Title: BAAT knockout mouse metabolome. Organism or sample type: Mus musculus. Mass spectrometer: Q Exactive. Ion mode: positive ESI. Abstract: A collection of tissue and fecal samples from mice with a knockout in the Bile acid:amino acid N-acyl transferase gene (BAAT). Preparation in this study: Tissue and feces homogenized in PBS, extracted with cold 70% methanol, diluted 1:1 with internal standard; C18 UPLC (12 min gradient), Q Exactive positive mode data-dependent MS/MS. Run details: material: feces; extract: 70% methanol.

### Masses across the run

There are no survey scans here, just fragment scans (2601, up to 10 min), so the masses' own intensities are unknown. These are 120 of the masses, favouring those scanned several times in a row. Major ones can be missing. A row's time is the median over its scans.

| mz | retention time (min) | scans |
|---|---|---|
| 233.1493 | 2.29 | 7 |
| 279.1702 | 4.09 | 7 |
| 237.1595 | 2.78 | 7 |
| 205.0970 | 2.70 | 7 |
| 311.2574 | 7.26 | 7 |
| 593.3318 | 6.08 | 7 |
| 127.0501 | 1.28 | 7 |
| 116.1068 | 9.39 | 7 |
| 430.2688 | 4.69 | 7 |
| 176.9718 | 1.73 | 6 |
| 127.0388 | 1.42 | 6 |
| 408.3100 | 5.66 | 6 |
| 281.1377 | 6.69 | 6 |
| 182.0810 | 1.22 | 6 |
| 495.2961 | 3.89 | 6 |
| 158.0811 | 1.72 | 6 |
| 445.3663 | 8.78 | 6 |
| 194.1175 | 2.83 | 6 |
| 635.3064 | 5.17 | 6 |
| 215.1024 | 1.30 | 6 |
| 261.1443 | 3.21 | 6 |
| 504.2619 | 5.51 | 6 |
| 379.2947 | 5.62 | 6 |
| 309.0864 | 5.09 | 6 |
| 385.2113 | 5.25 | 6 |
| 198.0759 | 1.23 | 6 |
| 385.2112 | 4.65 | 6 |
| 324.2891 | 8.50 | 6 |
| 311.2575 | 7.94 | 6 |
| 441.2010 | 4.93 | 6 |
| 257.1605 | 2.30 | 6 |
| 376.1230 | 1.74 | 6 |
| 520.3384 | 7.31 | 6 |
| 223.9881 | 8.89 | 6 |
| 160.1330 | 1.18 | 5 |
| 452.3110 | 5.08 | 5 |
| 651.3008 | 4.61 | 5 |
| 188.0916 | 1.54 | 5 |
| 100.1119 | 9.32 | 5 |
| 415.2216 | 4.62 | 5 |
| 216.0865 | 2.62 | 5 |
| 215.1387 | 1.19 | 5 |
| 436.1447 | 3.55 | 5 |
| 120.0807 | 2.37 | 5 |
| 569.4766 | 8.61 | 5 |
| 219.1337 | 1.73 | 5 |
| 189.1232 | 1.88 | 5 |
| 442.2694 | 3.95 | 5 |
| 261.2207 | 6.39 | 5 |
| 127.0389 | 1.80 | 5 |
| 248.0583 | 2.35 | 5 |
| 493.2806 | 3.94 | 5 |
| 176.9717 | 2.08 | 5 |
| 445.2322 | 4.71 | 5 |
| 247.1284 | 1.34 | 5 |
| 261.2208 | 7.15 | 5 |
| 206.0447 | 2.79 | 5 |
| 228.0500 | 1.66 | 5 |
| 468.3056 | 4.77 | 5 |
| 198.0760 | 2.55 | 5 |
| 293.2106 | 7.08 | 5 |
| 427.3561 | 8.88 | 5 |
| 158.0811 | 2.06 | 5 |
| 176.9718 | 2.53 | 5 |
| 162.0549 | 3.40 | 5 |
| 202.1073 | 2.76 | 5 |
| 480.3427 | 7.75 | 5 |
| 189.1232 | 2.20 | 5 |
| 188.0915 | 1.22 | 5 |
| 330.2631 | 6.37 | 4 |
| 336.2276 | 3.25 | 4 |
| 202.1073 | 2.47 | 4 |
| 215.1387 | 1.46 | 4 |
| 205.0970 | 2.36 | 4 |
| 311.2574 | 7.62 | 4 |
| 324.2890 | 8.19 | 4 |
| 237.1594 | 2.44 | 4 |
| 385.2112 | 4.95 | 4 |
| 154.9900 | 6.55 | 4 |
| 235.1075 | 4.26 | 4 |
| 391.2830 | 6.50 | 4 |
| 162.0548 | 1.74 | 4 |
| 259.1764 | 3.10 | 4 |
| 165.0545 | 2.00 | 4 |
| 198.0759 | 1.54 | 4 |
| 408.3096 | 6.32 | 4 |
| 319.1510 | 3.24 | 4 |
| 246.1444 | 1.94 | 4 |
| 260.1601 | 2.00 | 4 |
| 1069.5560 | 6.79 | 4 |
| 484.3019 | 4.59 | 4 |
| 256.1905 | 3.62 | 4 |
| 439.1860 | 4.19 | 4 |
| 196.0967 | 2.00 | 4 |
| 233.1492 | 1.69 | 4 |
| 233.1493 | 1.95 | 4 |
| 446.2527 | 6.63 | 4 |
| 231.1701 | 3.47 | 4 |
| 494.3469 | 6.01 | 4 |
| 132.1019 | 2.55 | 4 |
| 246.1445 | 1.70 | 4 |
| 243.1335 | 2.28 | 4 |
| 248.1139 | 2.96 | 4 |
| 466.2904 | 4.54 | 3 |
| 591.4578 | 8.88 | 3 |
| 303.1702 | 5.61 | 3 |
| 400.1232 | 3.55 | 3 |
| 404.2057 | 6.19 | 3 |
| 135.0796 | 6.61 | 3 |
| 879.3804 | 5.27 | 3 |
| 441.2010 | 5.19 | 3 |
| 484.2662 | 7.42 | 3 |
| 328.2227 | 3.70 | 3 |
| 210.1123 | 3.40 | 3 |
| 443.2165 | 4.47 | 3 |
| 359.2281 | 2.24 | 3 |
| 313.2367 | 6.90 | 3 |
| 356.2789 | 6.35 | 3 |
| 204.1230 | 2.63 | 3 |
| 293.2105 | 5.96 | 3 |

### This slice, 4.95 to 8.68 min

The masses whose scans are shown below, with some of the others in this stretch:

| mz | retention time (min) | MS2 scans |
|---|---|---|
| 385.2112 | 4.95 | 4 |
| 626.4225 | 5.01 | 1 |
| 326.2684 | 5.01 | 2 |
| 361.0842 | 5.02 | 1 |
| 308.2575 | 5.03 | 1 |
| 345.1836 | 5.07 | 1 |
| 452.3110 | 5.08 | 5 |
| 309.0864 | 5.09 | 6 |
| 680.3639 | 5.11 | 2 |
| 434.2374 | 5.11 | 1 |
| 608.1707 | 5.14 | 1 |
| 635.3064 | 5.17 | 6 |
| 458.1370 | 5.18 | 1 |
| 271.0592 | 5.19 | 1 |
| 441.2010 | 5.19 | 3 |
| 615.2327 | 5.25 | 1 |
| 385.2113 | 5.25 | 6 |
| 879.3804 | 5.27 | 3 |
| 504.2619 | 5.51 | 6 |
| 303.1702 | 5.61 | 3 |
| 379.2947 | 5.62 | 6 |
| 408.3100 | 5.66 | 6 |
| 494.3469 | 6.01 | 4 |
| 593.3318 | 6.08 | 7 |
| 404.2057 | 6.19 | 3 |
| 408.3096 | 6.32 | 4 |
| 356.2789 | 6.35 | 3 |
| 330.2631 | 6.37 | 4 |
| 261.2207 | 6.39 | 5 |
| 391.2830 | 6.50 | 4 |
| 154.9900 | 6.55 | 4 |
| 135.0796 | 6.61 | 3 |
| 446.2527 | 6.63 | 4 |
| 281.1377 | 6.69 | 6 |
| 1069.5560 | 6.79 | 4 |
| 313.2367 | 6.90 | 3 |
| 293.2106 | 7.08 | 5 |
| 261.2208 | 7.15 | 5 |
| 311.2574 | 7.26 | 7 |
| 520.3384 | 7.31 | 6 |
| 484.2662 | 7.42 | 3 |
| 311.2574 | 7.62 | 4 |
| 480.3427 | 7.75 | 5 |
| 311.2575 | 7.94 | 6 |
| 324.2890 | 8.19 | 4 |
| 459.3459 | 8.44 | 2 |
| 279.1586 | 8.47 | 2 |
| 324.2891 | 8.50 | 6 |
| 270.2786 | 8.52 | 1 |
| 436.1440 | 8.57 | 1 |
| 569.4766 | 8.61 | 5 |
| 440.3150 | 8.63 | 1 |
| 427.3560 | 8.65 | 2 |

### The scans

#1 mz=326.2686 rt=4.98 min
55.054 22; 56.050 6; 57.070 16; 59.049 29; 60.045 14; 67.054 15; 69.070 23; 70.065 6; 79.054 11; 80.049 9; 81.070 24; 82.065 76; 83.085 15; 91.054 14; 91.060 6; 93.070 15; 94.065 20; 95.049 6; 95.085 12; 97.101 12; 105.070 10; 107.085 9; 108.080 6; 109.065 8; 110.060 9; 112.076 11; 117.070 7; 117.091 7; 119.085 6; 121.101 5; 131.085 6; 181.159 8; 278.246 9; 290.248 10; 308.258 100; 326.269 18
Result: Tentatively the lipid SPB 19:3;O3 (C19H35NO3, [M+H]+).
Assigned peaks:
  326.269: C19H36NO3+ (precursor)
  308.258: C19H34NO2+ (loss of H2O)
  290.248: C19H32NO+ (loss of 2 H2O)
  278.246: C18H32NO+ (loss of CH4O2)
  181.159: C12H21O+ (loss of C7H15NO2)
  131.085: C10H11+
  121.101: C9H13+
  119.085: C9H11+
  117.091: C6H13O2+
  117.070: C9H9+
  112.076: C6H10NO+
  110.060: C6H8NO+
  109.065: C7H9O+
  108.080: C7H10N+
  107.085: C8H11+
  105.070: C8H9+
  97.101: C7H13+
  95.085: C7H11+
  95.049: C6H7O+
  94.065: C6H8N+
  93.070: C7H9+
  91.054: C7H7+
  83.085: C6H11+
  82.065: C5H8N+
  81.070: C6H9+
  80.049: C5H6N+
  79.054: C6H7+
  70.065: C4H8N+
  69.070: C5H9+
  67.054: C5H7+
  60.045: C2H6NO+
  59.049: C3H7O+
  57.070: C4H9+
  56.050: C3H6N+
  55.054: C4H7+

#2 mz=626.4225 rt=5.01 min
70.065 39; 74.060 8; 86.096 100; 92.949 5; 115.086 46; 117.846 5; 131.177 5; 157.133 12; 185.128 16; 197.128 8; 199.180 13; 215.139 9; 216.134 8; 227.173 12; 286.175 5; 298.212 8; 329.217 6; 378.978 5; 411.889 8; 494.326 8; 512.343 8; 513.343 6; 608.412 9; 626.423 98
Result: Likely formula C30H55N7O7 ([M+H]+, ion C30H56N7O7+).
Assigned peaks:
  626.423: C30H56N7O7+ (precursor)
  608.412: C30H54N7O6+ (loss of H2O)
  513.343: C29H45N4O4+
  512.343: C25H46N5O6+ (loss of C5H10N2O)
  329.217: C15H29N4O4+
  298.212: C15H28N3O3+
  286.175: C13H24N3O4+
  216.134: C9H18N3O3+
  215.139: C10H19N2O3+
  199.180: C11H23N2O+
  197.128: C10H17N2O2+
  185.128: C9H17N2O2+
  157.133: C8H17N2O+
  115.086: C5H11N2O+
  86.096: C5H12N+
  74.060: C3H8NO+
  70.065: C4H8N+

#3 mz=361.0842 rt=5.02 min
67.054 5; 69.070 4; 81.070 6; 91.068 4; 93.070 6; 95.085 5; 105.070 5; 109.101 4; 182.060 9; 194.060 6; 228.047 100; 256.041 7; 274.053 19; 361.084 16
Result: Formula candidates: C17H17N2O5S+ 0.56. Top candidate: [M+H]+ of C17H16N2O5S. Assuming C17H17N2O5S+: assigned product ions: 274.053 C14H12NO3S+, 256.041 C14H10NO2S+, 228.047 C13H10NOS+, 194.060 C13H8NO+, 182.060 C12H8NO+, 105.070 C8H9+, 95.085 C7H11+, 93.070 C7H9+, 81.070 C6H9+, 69.070 C5H9+, 67.054 C5H7+. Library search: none.

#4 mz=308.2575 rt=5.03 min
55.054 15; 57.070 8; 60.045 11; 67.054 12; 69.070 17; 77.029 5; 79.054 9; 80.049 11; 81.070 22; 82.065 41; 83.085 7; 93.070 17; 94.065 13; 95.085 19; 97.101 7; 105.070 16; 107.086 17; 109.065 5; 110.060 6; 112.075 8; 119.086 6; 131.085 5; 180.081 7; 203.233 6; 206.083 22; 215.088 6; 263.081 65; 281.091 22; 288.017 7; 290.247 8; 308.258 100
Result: Elutes with scan 1, and the two masses fit one molecule, C19H35NO3, as [M+H]+ there and [M+H-H2O]+ here. The ion is then C19H34NO2+.
Assigned peaks:
  308.258: C19H34NO2+ (precursor)
  290.247: C19H32NO+ (loss of H2O)
  131.085: C10H11+
  119.086: C9H11+ (loss of C10H23NO2)
  112.075: C6H10NO+ (loss of C13H24O)
  110.060: C6H8NO+ (loss of C13H26O)
  109.065: C7H9O+ (loss of C12H25NO)
  107.086: C8H11+
  105.070: C8H9+
  97.101: C7H13+
  95.085: C7H11+
  94.065: C6H8N+
  93.070: C7H9+
  83.085: C6H11+
  82.065: C5H8N+
  81.070: C6H9+
  80.049: C5H6N+
  79.054: C6H7+
  69.070: C5H9+
  67.054: C5H7+
  60.045: C2H6NO+
  57.070: C4H9+
  55.054: C4H7+

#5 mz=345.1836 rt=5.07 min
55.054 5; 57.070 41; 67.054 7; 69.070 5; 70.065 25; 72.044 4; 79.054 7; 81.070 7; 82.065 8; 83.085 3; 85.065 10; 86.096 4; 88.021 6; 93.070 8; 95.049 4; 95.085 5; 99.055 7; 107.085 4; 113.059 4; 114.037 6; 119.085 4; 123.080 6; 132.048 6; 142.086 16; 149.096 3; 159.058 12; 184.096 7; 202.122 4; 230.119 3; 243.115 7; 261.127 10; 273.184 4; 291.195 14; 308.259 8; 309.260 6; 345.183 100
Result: Low-mass fragments fit 149.096 C10H13O+, 142.086 C7H12NO2+, 123.080 C8H11O+, 119.085 C9H11+, 113.059 C6H9O2+, 107.085 C8H11+, 99.055 C4H7N2O+, 95.085 C7H11+, 95.049 C6H7O+, 93.070 C7H9+, 86.096 C5H12N+, 85.065 C5H9O+, 83.085 C6H11+, 82.065 C5H8N+, 81.070 C6H9+, 79.054 C6H7+, 72.044 C3H6NO+, 70.065 C4H8N+, 69.070 C5H9+, 67.054 C5H7+, 57.070 C4H9+, 55.054 C4H7+. Formula candidates: C16H29N2O4S+ 0.39. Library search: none.

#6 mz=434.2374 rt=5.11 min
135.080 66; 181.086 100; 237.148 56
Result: Likely formula C20H32O9 ([M+NH4]+, ion C20H36NO9+).
Assigned peaks:
  237.148: C14H21O3+ (loss of C6H15NO6)
  181.086: C10H13O3+
  135.080: C9H11O+

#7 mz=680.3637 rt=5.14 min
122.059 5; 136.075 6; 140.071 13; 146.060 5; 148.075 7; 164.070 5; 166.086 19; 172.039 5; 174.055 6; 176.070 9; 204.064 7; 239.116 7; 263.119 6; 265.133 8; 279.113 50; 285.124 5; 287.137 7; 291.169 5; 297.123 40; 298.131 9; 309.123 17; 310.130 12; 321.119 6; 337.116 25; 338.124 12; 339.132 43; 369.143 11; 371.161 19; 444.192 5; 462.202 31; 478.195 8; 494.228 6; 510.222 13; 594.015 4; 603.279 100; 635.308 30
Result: Mass differences fit C2H7N to 635.308. Low-mass fragments fit 140.071 C7H10NO2+. Formula: undetermined. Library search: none.

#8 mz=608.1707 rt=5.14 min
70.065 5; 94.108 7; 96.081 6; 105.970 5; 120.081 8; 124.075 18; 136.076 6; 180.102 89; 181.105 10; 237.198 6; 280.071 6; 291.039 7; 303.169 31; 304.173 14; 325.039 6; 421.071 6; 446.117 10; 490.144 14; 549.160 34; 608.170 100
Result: Mass differences fit C6H10O5 to 446.117. Low-mass fragments fit 136.076 C8H10NO+, 124.075 C7H10NO+, 120.081 C8H10N+, 96.081 C6H10N+, 70.065 C4H8N+. Formula candidates: C26H30N3O14+ 0.29. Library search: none.

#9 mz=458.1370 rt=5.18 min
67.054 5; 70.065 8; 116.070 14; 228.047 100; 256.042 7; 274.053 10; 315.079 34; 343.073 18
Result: Ion formula probably C22H24N3O6S+. Class: Carboxylic acids and derivatives.
Structure candidates for C22H23N3O6S [M+H]+, most likely first:
  O=C(NC(CO)C(=O)N1CCCC1C(=O)O)C1CSC(c2ccc3ccccc3c2O)=N1 (in silico): 16%
  other: 84%
Assigned peaks:
  343.073: C17H15N2O4S+ (loss of C5H9NO2)
  315.079: C16H15N2O3S+ (loss of C6H9NO3)
  274.053: C14H12NO3S+ (loss of C8H12N2O3)
  256.042: C14H10NO2S+
  228.047: C13H10NOS+
  116.070: C5H10NO2+
  70.065: C4H8N+
  67.054: C5H7+

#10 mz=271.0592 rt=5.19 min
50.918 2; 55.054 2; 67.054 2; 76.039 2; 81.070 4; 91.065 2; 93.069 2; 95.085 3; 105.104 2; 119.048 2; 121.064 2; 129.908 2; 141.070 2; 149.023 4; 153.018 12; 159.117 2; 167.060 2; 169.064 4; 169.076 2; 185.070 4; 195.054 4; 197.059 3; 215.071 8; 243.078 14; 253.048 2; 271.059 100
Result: Ion formula C15H11O5+; adduct and structure open.

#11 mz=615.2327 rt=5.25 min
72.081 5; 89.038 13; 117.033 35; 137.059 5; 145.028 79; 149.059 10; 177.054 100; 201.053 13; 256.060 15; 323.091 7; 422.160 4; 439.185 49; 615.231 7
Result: Likely formula C34H34N2O9 ([M+H]+, ion C34H35N2O9+).
Assigned peaks:
  615.231: C34H35N2O9+ (precursor)
  439.185: C24H27N2O6+ (loss of C10H8O3)
  422.160: C24H24NO6+ (loss of C10H11NO3)
  323.091: C19H15O5+
  256.060: C14H10NO4+
  201.053: C12H9O3+
  177.054: C10H9O3+
  149.059: C9H9O2+
  145.028: C9H5O2+
  137.059: C8H9O2+
  117.033: C8H5O+
  89.038: C7H5+
  72.081: C4H10N+

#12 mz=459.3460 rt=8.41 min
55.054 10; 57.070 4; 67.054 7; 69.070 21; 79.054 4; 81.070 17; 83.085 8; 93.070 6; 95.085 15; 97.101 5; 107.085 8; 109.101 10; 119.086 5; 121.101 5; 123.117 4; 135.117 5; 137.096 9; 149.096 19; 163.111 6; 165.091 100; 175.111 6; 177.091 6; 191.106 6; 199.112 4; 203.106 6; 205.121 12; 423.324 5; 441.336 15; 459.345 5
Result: Likely formula C29H46O4 ([M+H]+, ion C29H47O4+).
Structure candidates for C29H46O4 [M+H]+, most likely first:
  CC(=CCCC(C)CCCC(C)CCCC1(C)CCc2c(C)c(O)c(C)c(C)c2O1)C(=O)O (in silico): 14%
  Cc1c(C)c2c(c(C=O)c1O)CCC(C)(C(=O)CCC(C)CCCC(C)CCCC(C)C)O2: 10%
  other: 76%
Assigned peaks:
  459.345: C29H47O4+ (precursor)
  441.336: C29H45O3+ (loss of H2O)
  423.324: C29H43O2+ (loss of 2 H2O)
  205.121: C13H17O2+
  203.106: C13H15O2+
  199.112: C14H15O+
  191.106: C12H15O2+
  177.091: C11H13O2+
  175.111: C12H15O+
  165.091: C10H13O2+
  163.111: C11H15O+
  149.096: C10H13O+
  137.096: C9H13O+
  135.117: C10H15+
  123.117: C9H15+
  121.101: C9H13+
  119.086: C9H11+
  109.101: C8H13+
  107.085: C8H11+
  97.101: C7H13+
  95.085: C7H11+
  93.070: C7H9+
  83.085: C6H11+
  81.070: C6H9+
  79.054: C6H7+
  69.070: C5H9+
  67.054: C5H7+
  57.070: C4H9+
  55.054: C4H7+

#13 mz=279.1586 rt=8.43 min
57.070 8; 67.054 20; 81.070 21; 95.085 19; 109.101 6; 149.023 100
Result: Tentative: Dibutyl phthalate (C16H22O4, [M+H]+), CCCCOC(=O)c1ccccc1C(=O)OCCCC, or a close isomer.
Assigned peaks:
  149.023: C8H5O3+ (loss of C8H18O)
  109.101: C8H13+ (loss of C8H10O4)
  95.085: C7H11+ (loss of C9H12O4)
  81.070: C6H9+ (loss of C10H14O4)
  67.054: C5H7+
  57.070: C4H9+

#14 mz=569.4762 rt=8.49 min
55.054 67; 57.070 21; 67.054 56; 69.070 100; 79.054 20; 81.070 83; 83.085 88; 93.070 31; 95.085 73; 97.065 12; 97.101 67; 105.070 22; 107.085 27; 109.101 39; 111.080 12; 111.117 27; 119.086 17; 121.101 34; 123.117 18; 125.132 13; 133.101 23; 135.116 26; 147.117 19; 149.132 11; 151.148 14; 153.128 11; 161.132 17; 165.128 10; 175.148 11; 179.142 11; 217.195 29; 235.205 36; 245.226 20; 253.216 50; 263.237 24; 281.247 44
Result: Ion formula probably C34H65O6+.
Assigned peaks:
  281.247: C18H33O2+
  263.237: C18H31O+
  253.216: C16H29O2+
  245.226: C18H29+
  235.205: C16H27O+
  217.195: C16H25+
  179.142: C12H19O+
  175.148: C13H19+
  165.128: C11H17O+
  161.132: C12H17+
  153.128: C10H17O+
  151.148: C11H19+
  149.132: C11H17+
  147.117: C11H15+
  135.116: C10H15+
  133.101: C10H13+
  125.132: C9H17+
  123.117: C9H15+
  121.101: C9H13+
  119.086: C9H11+
  111.117: C8H15+
  111.080: C7H11O+
  109.101: C8H13+
  107.085: C8H11+
  105.070: C8H9+
  97.101: C7H13+
  97.065: C6H9O+
  95.085: C7H11+
  93.070: C7H9+
  83.085: C6H11+
  81.070: C6H9+
  79.054: C6H7+
  69.070: C5H9+
  67.054: C5H7+
  57.070: C4H9+
  55.054: C4H7+

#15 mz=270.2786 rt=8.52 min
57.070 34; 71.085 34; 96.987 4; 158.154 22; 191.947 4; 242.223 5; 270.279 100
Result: Likely formula C17H35NO ([M+H]+, ion C17H36NO+).
Structure candidates for C17H35NO [M+H]+, most likely first:
  N,N-bis(2-ethylhexyl)formamide, CCCCC(CC)CN(C=O)CC(CC)CCCC: 28%
  N,N-dioctylformamide, CCCCCCCCN(C=O)CCCCCCCC: 6%
  N-octylnonanamide, CCCCCCCCNC(=O)CCCCCCCC: 4%
  other: 62%
Assigned peaks:
  270.279: C17H36NO+ (precursor)
  158.154: C9H20NO+ (loss of C8H16)
  71.085: C5H11+ (loss of C12H25NO)
  57.070: C4H9+

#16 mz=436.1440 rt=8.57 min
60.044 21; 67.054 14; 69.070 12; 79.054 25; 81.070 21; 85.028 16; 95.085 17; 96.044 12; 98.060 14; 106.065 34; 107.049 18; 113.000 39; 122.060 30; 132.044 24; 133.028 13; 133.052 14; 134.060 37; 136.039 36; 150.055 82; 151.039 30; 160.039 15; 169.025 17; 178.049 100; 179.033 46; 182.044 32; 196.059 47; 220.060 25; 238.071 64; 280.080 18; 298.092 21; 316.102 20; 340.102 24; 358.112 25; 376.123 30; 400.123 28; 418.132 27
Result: Ion formula probably C17H26NO12+.
Assigned peaks:
  418.132: C17H24NO11+ (loss of H2O)
  400.123: C17H22NO10+ (loss of 2 H2O)
  376.123: C15H22NO10+ (loss of C2H4O2)
  358.112: C15H20NO9+ (loss of C2H6O3)
  340.102: C15H18NO8+
  316.102: C13H18NO8+ (loss of C4H8O4)
  298.092: C13H16NO7+ (loss of C4H10O5)
  238.071: C11H12NO5+ (loss of C6H14O7)
  220.060: C11H10NO4+
  196.059: C9H10NO4+
  182.044: C8H8NO4+
  179.033: C9H7O4+
  178.049: C9H8NO3+
  160.039: C9H6NO2+
  151.039: C8H7O3+
  150.055: C8H8NO2+
  136.039: C7H6NO2+
  134.060: C8H8NO+
  133.052: C8H7NO+•
  133.028: C8H5O2+
  132.044: C8H6NO+
  122.060: C7H8NO+
  107.049: C7H7O+
  106.065: C7H8N+
  98.060: C5H8NO+
  96.044: C5H6NO+
  95.085: C7H11+
  85.028: C4H5O2+
  81.070: C6H9+
  79.054: C6H7+
  69.070: C5H9+
  67.054: C5H7+
  60.044: C2H6NO+

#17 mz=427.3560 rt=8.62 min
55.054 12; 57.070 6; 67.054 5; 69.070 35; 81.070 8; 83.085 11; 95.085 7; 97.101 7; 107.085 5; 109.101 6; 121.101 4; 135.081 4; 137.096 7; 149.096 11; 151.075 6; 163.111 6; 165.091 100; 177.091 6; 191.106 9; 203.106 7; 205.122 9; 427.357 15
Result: Ion formula C29H47O2+; adduct and structure open. Class: Prenol lipids.
Assigned peaks:
  427.357: C29H47O2+ (precursor)
  205.122: C13H17O2+
  203.106: C13H15O2+
  191.106: C12H15O2+
  177.091: C11H13O2+
  165.091: C10H13O2+
  163.111: C11H15O+
  151.075: C9H11O2+
  149.096: C10H13O+
  137.096: C9H13O+
  135.081: C9H11O+
  121.101: C9H13+
  109.101: C8H13+
  107.085: C8H11+
  97.101: C7H13+
  95.085: C7H11+
  83.085: C6H11+
  81.070: C6H9+
  69.070: C5H9+
  67.054: C5H7+
  57.070: C4H9+
  55.054: C4H7+

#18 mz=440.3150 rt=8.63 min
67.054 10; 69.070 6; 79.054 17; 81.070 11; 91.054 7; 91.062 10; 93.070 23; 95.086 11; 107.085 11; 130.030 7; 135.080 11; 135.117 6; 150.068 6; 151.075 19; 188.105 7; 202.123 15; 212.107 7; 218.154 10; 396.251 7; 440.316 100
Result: Ion formula probably C28H42NO3+.
Assigned peaks:
  440.316: C28H42NO3+ (precursor)
  218.154: C14H20NO+
  212.107: C14H14NO+
  202.123: C13H16NO+
  151.075: C9H11O2+
  150.068: C9H10O2+•
  135.117: C10H15+
  135.080: C9H11O+
  107.085: C8H11+
  95.086: C7H11+
  93.070: C7H9+
  91.054: C7H7+
  81.070: C6H9+
  79.054: C6H7+
  69.070: C5H9+
  67.054: C5H7+

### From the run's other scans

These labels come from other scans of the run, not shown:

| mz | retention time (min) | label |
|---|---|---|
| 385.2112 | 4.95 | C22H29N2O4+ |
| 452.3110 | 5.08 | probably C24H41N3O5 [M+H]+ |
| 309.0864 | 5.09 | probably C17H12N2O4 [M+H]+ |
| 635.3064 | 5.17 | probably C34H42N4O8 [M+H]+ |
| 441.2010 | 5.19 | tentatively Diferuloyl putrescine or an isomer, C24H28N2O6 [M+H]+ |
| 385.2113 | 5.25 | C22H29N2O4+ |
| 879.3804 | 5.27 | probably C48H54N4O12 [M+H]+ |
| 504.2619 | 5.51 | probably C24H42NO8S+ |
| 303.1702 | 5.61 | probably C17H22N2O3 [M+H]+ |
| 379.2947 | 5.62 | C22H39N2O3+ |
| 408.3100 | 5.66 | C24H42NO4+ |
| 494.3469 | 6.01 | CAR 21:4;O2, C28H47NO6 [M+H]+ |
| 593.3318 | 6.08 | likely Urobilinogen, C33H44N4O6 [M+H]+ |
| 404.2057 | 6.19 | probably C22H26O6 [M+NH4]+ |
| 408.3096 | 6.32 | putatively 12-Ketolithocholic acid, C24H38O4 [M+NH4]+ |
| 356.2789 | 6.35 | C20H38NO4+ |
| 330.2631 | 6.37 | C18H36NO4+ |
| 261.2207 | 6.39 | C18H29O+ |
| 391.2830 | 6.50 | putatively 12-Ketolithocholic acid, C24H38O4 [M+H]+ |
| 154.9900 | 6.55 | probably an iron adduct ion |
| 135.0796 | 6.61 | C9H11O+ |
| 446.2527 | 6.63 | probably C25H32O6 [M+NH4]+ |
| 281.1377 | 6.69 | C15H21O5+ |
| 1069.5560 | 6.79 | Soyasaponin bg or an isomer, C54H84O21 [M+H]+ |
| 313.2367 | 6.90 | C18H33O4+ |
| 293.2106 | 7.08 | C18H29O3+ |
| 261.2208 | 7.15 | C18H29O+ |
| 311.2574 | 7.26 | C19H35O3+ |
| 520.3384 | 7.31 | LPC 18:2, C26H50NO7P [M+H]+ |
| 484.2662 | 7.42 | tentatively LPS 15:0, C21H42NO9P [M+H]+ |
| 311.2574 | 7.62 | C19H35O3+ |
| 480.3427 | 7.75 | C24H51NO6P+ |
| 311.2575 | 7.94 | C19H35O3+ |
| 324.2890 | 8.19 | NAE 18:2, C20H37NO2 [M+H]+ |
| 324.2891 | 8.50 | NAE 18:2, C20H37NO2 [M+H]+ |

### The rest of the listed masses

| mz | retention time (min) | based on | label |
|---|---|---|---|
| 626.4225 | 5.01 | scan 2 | probably C30H55N7O7 [M+H]+ |
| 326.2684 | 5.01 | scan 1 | tentatively SPB 19:3;O3, C19H35NO3 [M+H]+ |
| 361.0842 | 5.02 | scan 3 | unlabelled |
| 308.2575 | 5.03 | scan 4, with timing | probably [M+H-H2O]+ of the molecule that gives 326.2684 (tentatively SPB 19:3;O3) |
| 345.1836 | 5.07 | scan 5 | unlabelled |
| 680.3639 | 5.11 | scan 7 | unlabelled |
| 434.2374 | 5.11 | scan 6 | probably C20H32O9 [M+NH4]+ |
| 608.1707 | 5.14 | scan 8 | unlabelled |
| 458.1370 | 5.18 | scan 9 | tentatively C22H24N3O6S+ |
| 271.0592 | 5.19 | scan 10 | probably C15H11O5+ |
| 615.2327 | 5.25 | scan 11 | probably C34H34N2O9 [M+H]+ |
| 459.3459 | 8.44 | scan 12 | probably C29H46O4 [M+H]+ |
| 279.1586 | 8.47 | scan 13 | tentatively Dibutyl phthalate or an isomer, C16H22O4 [M+H]+, usually a lab contaminant |
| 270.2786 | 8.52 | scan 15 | probably C17H35NO [M+H]+ |
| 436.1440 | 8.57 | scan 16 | tentatively C17H26NO12+ |
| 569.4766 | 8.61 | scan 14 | tentatively C34H65O6+ |
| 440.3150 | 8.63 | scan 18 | tentatively C28H42NO3+ |
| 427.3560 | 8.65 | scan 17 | C29H47O2+ |

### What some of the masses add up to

- At 5.01 min, 2 masses probably come from one molecule, tentatively SPB 19:3;O3 (C19H35NO3): 326.2684 [M+H]+ and 308.2575 [M+H-H2O]+.